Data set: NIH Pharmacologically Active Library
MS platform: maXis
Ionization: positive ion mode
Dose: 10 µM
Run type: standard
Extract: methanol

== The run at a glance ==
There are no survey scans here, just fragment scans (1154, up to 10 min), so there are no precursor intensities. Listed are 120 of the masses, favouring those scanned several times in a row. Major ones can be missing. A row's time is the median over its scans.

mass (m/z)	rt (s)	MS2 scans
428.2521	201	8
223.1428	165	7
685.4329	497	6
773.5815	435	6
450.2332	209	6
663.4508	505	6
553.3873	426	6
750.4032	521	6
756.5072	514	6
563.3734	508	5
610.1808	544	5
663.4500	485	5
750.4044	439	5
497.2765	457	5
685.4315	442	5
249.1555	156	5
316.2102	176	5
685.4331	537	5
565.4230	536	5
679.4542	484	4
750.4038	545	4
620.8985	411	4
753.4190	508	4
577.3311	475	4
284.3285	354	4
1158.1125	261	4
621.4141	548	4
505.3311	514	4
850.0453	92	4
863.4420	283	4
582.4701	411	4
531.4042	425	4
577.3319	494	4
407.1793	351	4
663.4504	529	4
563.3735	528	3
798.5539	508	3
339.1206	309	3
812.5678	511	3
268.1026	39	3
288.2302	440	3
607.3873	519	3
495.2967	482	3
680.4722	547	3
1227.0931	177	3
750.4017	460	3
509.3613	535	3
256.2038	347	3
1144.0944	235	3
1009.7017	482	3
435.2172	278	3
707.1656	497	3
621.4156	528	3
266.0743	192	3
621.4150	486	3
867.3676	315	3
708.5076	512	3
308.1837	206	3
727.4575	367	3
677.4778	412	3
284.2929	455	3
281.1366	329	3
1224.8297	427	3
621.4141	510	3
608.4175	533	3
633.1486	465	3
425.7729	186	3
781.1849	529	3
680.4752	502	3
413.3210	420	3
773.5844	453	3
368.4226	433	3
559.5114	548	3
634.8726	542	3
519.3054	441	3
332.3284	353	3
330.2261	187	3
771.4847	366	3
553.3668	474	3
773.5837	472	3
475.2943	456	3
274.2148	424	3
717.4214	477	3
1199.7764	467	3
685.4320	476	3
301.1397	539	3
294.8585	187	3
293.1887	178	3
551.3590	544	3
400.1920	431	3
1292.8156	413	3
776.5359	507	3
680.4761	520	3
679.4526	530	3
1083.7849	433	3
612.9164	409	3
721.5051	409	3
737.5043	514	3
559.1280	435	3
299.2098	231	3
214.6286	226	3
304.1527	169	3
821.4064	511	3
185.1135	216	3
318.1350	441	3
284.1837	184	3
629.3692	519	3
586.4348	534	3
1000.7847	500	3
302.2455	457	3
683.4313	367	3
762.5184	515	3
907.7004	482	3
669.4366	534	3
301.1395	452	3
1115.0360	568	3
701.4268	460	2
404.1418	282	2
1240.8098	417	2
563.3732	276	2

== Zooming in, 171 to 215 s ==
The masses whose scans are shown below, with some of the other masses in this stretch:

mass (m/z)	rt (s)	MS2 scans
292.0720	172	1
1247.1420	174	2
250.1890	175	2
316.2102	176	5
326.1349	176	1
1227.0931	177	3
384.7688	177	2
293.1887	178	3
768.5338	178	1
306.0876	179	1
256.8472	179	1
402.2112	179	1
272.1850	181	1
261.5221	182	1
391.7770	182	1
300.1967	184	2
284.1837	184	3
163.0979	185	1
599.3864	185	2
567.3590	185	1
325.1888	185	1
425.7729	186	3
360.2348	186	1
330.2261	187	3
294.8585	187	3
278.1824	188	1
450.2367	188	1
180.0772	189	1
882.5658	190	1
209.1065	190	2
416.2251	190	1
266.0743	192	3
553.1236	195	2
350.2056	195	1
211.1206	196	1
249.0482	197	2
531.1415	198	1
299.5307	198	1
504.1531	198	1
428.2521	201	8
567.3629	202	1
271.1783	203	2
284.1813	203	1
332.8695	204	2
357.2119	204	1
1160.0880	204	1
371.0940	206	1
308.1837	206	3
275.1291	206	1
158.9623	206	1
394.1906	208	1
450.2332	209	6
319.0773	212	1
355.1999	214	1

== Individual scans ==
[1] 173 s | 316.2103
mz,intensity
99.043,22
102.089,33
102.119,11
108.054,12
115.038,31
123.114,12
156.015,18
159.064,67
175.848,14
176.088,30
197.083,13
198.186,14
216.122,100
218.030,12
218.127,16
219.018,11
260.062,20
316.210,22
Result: Tentative composition C16H30NO5+.

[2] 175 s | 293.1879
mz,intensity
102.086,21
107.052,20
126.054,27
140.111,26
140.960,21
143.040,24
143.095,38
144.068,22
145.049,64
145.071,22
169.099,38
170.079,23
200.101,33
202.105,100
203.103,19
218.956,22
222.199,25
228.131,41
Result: Tentative composition C16H25N2O3+. This scan alone may not settle the call. Much of the strong signal is not assigned to this ion.

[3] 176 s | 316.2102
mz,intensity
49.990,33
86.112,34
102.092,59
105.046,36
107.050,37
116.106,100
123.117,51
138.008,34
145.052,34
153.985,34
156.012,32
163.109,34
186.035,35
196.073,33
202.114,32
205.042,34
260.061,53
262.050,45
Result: Tentative composition C16H30NO5+. This scan alone may not settle the call. Much of the strong signal is not assigned to this ion.

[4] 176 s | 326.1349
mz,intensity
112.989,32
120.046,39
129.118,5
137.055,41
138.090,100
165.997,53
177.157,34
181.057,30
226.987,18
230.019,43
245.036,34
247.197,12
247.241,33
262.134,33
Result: Tentative composition C17H21NNaO4+. Another ion of the same compound would help confirm this. Much of the strong signal is not assigned to this ion.

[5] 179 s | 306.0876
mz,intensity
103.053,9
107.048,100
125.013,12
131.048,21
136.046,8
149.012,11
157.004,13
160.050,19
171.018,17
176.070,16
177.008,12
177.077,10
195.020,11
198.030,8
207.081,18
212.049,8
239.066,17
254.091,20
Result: Fenoldopam, Oc1ccc(C2CNCCc3c2cc(O)c(O)c3Cl)cc1 or a close isomer (C16H16ClNO3, [M+H]+).
Ranked candidates for C16H16ClNO3 [M+H]+:
Fenoldopam, Oc1ccc(C2CNCCc3c2cc(O)c(O)c3Cl)cc1 (0.32)
Oc1ccc(C2CNCCc3cc(O)c(O)c(Cl)c32)cc1 (0.14)
something else (0.54)
Assigned peaks:
212.049: C10H11ClNO2+ (loss of C6H6O)
207.081: C15H11O+
198.030: C9H9ClNO2+ (loss of C7H8O)
195.020: C10H8ClO2+ (loss of C6H9NO)
177.008: C10H6ClO+ (loss of C6H11NO2)
176.070: C10H10NO2+ (loss of C6H7ClO)
157.004: C7H6ClO2+ (loss of C9H11NO)
131.048: C9H7O+ (loss of C7H10ClNO2)
107.048: C7H7O+ (loss of C9H10ClNO2)
103.053: C8H7+

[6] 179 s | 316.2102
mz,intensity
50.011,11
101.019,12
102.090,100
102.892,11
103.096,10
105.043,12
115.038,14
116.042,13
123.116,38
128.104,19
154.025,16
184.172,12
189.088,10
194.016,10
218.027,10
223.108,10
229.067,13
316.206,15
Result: Tentative composition C16H30NO5+. This scan alone may not settle the call.
Ranked candidates:
COC(=O)CCC(=O)OCCN1C(C)(C)CC(O)CC1(C)C as [M+H]+ (0.09)
CCC=CC[N+](C)(CCOC)CCOC(=O)CCC(=O)OC as [M]+ (0.04)
something else (0.87)
Assigned peaks:
123.116: C9H15+ (loss of C7H15NO5)
115.038: C5H7O3+
102.090: C5H12NO+

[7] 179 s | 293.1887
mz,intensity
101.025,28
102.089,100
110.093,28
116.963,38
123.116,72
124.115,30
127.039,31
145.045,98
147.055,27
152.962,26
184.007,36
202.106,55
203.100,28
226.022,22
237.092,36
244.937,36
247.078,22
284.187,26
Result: Tentative composition C16H25N2O3+. This scan alone may not settle the call. Much of the strong signal is not assigned to this ion.

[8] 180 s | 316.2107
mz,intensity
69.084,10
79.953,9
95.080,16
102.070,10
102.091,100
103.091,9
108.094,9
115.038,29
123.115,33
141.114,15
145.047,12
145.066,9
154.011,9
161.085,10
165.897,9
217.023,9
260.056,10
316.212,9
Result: Tentative composition C16H30NO5+. This scan alone may not settle the call.
Ranked candidates:
COC(=O)CCC(=O)OCCN1C(C)(C)CC(O)CC1(C)C as [M+H]+ (0.09)
CCC=CC[N+](C)(CCOC)CCOC(=O)CCC(=O)OC as [M]+ (0.04)
something else (0.87)
Assigned peaks:
316.212: C16H30NO5+ (precursor)
145.066: C10H9O+
145.047: C6H9O4+ (loss of C10H21NO)
123.115: C9H15+ (loss of C7H15NO5)
115.038: C5H7O3+
102.091: C5H12NO+

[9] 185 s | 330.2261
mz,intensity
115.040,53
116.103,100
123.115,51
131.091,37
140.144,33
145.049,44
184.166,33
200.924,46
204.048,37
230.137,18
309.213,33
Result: The ion is C17H32NO5+. This scan alone may not settle the call.

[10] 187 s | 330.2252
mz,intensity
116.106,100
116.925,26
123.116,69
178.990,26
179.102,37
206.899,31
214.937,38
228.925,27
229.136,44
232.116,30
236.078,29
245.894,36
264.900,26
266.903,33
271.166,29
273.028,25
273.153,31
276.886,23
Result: Tentative composition C17H32NO5+. This scan alone may not settle the call. Much of the strong signal is not assigned to this ion.

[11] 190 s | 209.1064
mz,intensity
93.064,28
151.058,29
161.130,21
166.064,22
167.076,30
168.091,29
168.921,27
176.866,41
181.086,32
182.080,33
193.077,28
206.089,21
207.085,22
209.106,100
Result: The ion is C14H13N2+. This scan alone may not settle the call.

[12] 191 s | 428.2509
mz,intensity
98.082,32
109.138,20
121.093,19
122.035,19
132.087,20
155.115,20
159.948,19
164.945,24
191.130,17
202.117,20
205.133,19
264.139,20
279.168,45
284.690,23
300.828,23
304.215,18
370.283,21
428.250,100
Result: Tentatively Ranolazine, COc1ccccc1OCC(O)CN1CCN(CC(=O)Nc2c(C)cccc2C)CC1 (C24H33N3O4, [M+H]+). This scan alone may not settle the call.
Ranked candidates for C24H33N3O4 [M+H]+:
Ranolazine, COc1ccccc1OCC(O)CN1CCN(CC(=O)Nc2c(C)cccc2C)CC1 (0.56)
something else (0.44)
Assigned peaks:
428.250: C24H34N3O4+ (precursor)
279.168: C15H23N2O3+ (loss of C9H11NO)
264.139: C18H18NO+ (loss of C6H16N2O3)
205.133: C12H17N2O+
202.117: C8H16N3O3+
122.035: C5H4N3O+

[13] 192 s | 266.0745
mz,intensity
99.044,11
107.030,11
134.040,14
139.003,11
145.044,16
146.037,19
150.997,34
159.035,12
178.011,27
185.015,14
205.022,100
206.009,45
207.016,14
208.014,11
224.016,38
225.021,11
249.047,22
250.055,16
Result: Tentatively NCCNC(=O)c1ncsc1-c1cccc(F)c1 (C12H12FN3OS, [M+H]+).
Ranked candidates for C12H12FN3OS [M+H]+:
NCCNC(=O)c1ncsc1-c1cccc(F)c1 (0.66)
NCCNC(=O)c1ncsc1-c1ccccc1F (0.10)
NCCNC(=O)c1ncsc1-c1ccc(F)cc1 (0.06)
something else (0.18)
Assigned peaks:
249.047: C12H10FN2OS+ (loss of NH3)
205.022: C10H6FN2S+ (loss of C2H7NO)
178.011: C9H5FNS+ (loss of C3H8N2O)
159.035: C9H4FN2+ (loss of C3H9NOS)
146.037: C4H8N3OS+ (loss of C8H5F)
134.040: C8H5FN+ (loss of C4H8N2OS)
107.030: C7H4F+ (loss of C5H9N3OS)

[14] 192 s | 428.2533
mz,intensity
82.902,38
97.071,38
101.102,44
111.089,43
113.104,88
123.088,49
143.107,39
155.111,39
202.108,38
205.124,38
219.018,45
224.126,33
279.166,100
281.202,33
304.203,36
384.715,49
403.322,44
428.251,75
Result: Tentatively Ranolazine, COc1ccccc1OCC(O)CN1CCN(CC(=O)Nc2c(C)cccc2C)CC1 (C24H33N3O4, [M+H]+).

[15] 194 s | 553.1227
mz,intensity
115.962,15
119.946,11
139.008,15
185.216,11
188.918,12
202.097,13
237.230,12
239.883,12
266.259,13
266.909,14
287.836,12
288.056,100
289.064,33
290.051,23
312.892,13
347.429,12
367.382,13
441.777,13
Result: Appears at about the same time as scan 13, and the two masses fit one molecule, C12H12FN3OS, as [M+H]+ there and [2M+Na]+ here. Tentatively NCCNC(=O)c1ncsc1-c1cccc(F)c1 (C12H12FN3OS, [2M+Na]+). Another ion of the same compound would help confirm this.

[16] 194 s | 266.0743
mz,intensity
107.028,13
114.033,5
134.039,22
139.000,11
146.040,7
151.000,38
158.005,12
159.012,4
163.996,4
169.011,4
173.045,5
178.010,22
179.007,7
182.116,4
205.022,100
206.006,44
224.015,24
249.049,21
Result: Tentatively NCCNC(=O)c1ncsc1-c1cccc(F)c1 (C12H12FN3OS, [M+H]+).
Ranked candidates for C12H12FN3OS [M+H]+:
NCCNC(=O)c1ncsc1-c1cccc(F)c1 (0.59)
NCCNC(=O)c1ncsc1-c1ccccc1F (0.06)
something else (0.35)
Assigned peaks:
249.049: C12H10FN2OS+ (loss of NH3)
206.006: C10H5FNOS+ (loss of C2H8N2)
205.022: C10H6FN2S+ (loss of C2H7NO)
179.007: C8H4FN2S+ (loss of C4H9NO)
178.010: C9H5FNS+ (loss of C3H8N2O)
151.000: C8H4FS+ (loss of C4H9N3O)
146.040: C9H5FN+ (loss of C3H8N2OS)
139.000: C7H4FS+ (loss of C5H9N3O)

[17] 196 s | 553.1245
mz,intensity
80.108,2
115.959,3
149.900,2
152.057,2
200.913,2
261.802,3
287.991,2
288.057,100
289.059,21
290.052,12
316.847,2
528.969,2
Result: Elutes with scan 13, and the two masses fit one molecule, C12H12FN3OS, as [M+H]+ there and [2M+Na]+ here. Tentatively NCCNC(=O)c1ncsc1-c1cccc(F)c1 (C12H12FN3OS, [2M+Na]+). Another ion of the same compound would help confirm this.

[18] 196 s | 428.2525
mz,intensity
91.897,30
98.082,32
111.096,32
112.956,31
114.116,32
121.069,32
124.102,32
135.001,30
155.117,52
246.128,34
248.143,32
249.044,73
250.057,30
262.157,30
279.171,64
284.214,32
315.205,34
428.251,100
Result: Tentative composition C24H34N3O4+. This scan alone may not settle the call. Much of the strong signal is not assigned to this ion.

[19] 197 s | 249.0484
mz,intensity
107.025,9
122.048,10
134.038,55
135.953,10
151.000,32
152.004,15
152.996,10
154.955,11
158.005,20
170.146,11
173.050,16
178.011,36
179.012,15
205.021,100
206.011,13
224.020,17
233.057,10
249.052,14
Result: Tentative composition C12H10FN2OS+.
Assigned peaks:
205.021: C10H6FN2S+ (loss of C2H4O)
178.011: C9H5FNS+ (loss of C3H5NO)
173.050: C10H6FN2+ (loss of C2H4OS)
151.000: C8H4FS+ (loss of C4H6N2O)
134.038: C8H5FN+ (loss of C4H5NOS)

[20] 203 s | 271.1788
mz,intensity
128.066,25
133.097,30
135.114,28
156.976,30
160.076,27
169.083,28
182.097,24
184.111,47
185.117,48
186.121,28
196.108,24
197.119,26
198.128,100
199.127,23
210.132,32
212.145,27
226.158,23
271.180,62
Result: Tentative composition C17H23N2O+. Much of the strong signal is not assigned to this ion.

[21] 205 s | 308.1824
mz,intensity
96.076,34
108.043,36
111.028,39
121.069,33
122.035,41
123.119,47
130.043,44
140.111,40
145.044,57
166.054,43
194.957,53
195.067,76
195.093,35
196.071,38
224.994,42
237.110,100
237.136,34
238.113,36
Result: Tentatively Buflomedil, COc1cc(OC)c(C(=O)CCCN2CCCC2)c(OC)c1 (C17H25NO4, [M+H]+). Much of the strong signal is not assigned to this ion.

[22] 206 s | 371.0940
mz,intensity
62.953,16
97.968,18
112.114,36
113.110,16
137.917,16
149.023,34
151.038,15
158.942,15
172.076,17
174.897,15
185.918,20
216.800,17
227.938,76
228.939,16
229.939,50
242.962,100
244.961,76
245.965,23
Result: Tentative composition C16H24BrN2O3+.

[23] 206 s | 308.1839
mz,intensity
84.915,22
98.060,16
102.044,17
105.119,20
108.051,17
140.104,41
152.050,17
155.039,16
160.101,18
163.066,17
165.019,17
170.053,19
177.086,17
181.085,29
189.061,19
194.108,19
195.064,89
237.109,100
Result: Tentatively Buflomedil, COc1cc(OC)c(C(=O)CCCN2CCCC2)c(OC)c1 (C17H25NO4, [M+H]+).
Ranked candidates for C17H25NO4 [M+H]+:
Buflomedil, COc1cc(OC)c(C(=O)CCCN2CCCC2)c(OC)c1 (0.57)
COc1cc(CO)cc(OC)c1C(=O)CCCN1CCCC1 (0.11)
something else (0.32)
Assigned peaks:
237.109: C13H17O4+ (loss of C4H9N)
195.064: C10H11O4+ (loss of C7H15N)
181.085: C10H13O3+ (loss of C7H13NO)
165.019: C8H5O4+ (loss of C9H21N)
152.050: C11H6N+
98.060: C5H8NO+

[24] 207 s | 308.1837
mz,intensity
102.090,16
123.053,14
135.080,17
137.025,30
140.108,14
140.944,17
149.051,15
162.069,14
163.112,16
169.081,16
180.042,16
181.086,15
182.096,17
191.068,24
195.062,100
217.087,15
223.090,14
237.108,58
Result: The ion is C17H26NO4+. Much of the strong signal is not assigned to this ion.

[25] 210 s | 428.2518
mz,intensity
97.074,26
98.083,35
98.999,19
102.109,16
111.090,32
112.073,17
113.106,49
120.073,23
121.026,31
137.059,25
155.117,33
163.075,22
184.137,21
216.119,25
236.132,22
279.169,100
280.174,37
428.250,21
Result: Tentatively Ranolazine, COc1ccccc1OCC(O)CN1CCN(CC(=O)Nc2c(C)cccc2C)CC1 (C24H33N3O4, [M+H]+). Likely class: Phenol ethers.
Ranked candidates for C24H33N3O4 [M+H]+:
Ranolazine, COc1ccccc1OCC(O)CN1CCN(CC(=O)Nc2c(C)cccc2C)CC1 (0.61)
COc1ccccc1OCC(O)CN1CCN(CC(=O)Nc2ccc(C)cc2C)CC1 (0.03)
something else (0.36)
Assigned peaks:
428.250: C24H34N3O4+ (precursor)
279.169: C15H23N2O3+ (loss of C9H11NO)
163.075: C10H11O2+
155.117: C8H15N2O+
137.059: C8H9O2+
121.026: C2H5N2O4+
113.106: C6H13N2+
111.090: C6H11N2+

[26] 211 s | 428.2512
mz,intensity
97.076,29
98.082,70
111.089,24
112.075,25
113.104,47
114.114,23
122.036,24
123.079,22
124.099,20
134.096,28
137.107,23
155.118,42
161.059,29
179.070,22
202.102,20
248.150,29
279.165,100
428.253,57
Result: Tentatively Ranolazine, COc1ccccc1OCC(O)CN1CCN(CC(=O)Nc2c(C)cccc2C)CC1 (C24H33N3O4, [M+H]+).
Ranked candidates for C24H33N3O4 [M+H]+:
Ranolazine, COc1ccccc1OCC(O)CN1CCN(CC(=O)Nc2c(C)cccc2C)CC1 (0.61)
COc1ccccc1OCC(O)CN1CCN(CC(=O)Nc2ccc(C)cc2C)CC1 (0.11)
COc1ccccc1OCC(O)CN1CCN(CC(=O)Nc2cc(C)ccc2C)CC1 (0.06)
something else (0.22)
Assigned peaks:
428.253: C24H34N3O4+ (precursor)
179.070: C10H11O3+
161.059: C10H9O2+
155.118: C8H15N2O+
137.107: C8H13N2+
134.096: C9H12N+
123.079: C8H11O+
112.075: C6H10NO+
97.076: C5H9N2+

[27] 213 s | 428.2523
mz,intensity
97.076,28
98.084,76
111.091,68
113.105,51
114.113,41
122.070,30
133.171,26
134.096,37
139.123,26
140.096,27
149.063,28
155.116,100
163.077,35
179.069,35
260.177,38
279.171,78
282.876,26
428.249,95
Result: Tentatively Ranolazine, COc1ccccc1OCC(O)CN1CCN(CC(=O)Nc2c(C)cccc2C)CC1 (C24H33N3O4, [M+H]+).
Ranked candidates for C24H33N3O4 [M+H]+:
Ranolazine, COc1ccccc1OCC(O)CN1CCN(CC(=O)Nc2c(C)cccc2C)CC1 (0.61)
COc1ccccc1OCC(O)CN1CCN(CC(=O)Nc2ccc(C)cc2C)CC1 (0.12)
COc1ccccc1OCC(O)CN1CCN(CC(=O)Nc2cc(C)ccc2C)CC1 (0.05)
COc1cccc(OCC(O)CN2CCN(CC(=O)Nc3c(C)cccc3C)CC2)c1 (0.04)
something else (0.18)
Assigned peaks:
428.249: C24H34N3O4+ (precursor)
260.177: C15H22N3O+ (loss of C9H12O3)
179.069: C10H11O3+
163.077: C10H11O2+
155.116: C8H15N2O+
139.123: C8H15N2+
134.096: C9H12N+
122.070: C6H8N3+
113.105: C6H13N2+
111.091: C6H11N2+
97.076: C5H9N2+

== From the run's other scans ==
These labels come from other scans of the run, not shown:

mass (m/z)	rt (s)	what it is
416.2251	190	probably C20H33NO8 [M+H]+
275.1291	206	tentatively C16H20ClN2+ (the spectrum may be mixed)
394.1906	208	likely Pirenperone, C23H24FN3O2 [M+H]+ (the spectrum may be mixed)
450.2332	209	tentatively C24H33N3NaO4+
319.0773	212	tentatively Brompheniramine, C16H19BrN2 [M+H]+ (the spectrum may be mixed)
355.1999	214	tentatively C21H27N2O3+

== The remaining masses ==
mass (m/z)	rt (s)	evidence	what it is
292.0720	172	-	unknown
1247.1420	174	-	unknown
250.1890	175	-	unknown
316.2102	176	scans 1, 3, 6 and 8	tentatively C16H30NO5+
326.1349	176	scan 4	tentatively C17H21NNaO4+ (the spectrum may be mixed)
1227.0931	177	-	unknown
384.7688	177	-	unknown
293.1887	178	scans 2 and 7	tentatively C16H25N2O3+ (the spectrum may be mixed)
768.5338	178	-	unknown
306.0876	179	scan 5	Fenoldopam or an isomer, C16H16ClNO3 [M+H]+
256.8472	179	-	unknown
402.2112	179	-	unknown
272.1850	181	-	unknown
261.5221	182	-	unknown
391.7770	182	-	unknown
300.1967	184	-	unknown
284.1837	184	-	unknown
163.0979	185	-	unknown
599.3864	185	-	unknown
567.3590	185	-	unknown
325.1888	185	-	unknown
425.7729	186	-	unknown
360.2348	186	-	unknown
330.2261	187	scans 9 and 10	probably C17H32NO5+
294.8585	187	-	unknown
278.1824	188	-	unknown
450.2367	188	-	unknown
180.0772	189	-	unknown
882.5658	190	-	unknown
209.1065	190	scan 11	probably C14H13N2+
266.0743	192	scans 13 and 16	tentatively NCCNC(=O)c1ncsc1-c1cccc(F)c1, C12H12FN3OS [M+H]+
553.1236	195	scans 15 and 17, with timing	probably [2M+Na]+ of the molecule that gives 266.0743 (tentatively NCCNC(=O)c1ncsc1-c1cccc(F)c1)
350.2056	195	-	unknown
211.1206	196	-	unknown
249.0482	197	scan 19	tentatively C12H10FN2OS+
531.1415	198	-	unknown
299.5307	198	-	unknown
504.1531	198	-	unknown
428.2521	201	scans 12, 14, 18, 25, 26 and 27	tentatively Ranolazine, C24H33N3O4 [M+H]+
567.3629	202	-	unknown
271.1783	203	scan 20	tentatively C17H23N2O+ (the spectrum may be mixed)
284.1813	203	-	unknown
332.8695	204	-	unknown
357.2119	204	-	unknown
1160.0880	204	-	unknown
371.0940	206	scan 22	tentatively C16H24BrN2O3+
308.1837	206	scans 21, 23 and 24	tentatively Buflomedil, C17H25NO4 [M+H]+ (the spectrum may be mixed)
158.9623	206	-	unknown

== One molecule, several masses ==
- At 192 s, 2 masses probably come from one molecule, tentatively NCCNC(=O)c1ncsc1-c1cccc(F)c1 (C12H12FN3OS): 266.0743 [M+H]+ and 553.1236 [2M+Na]+.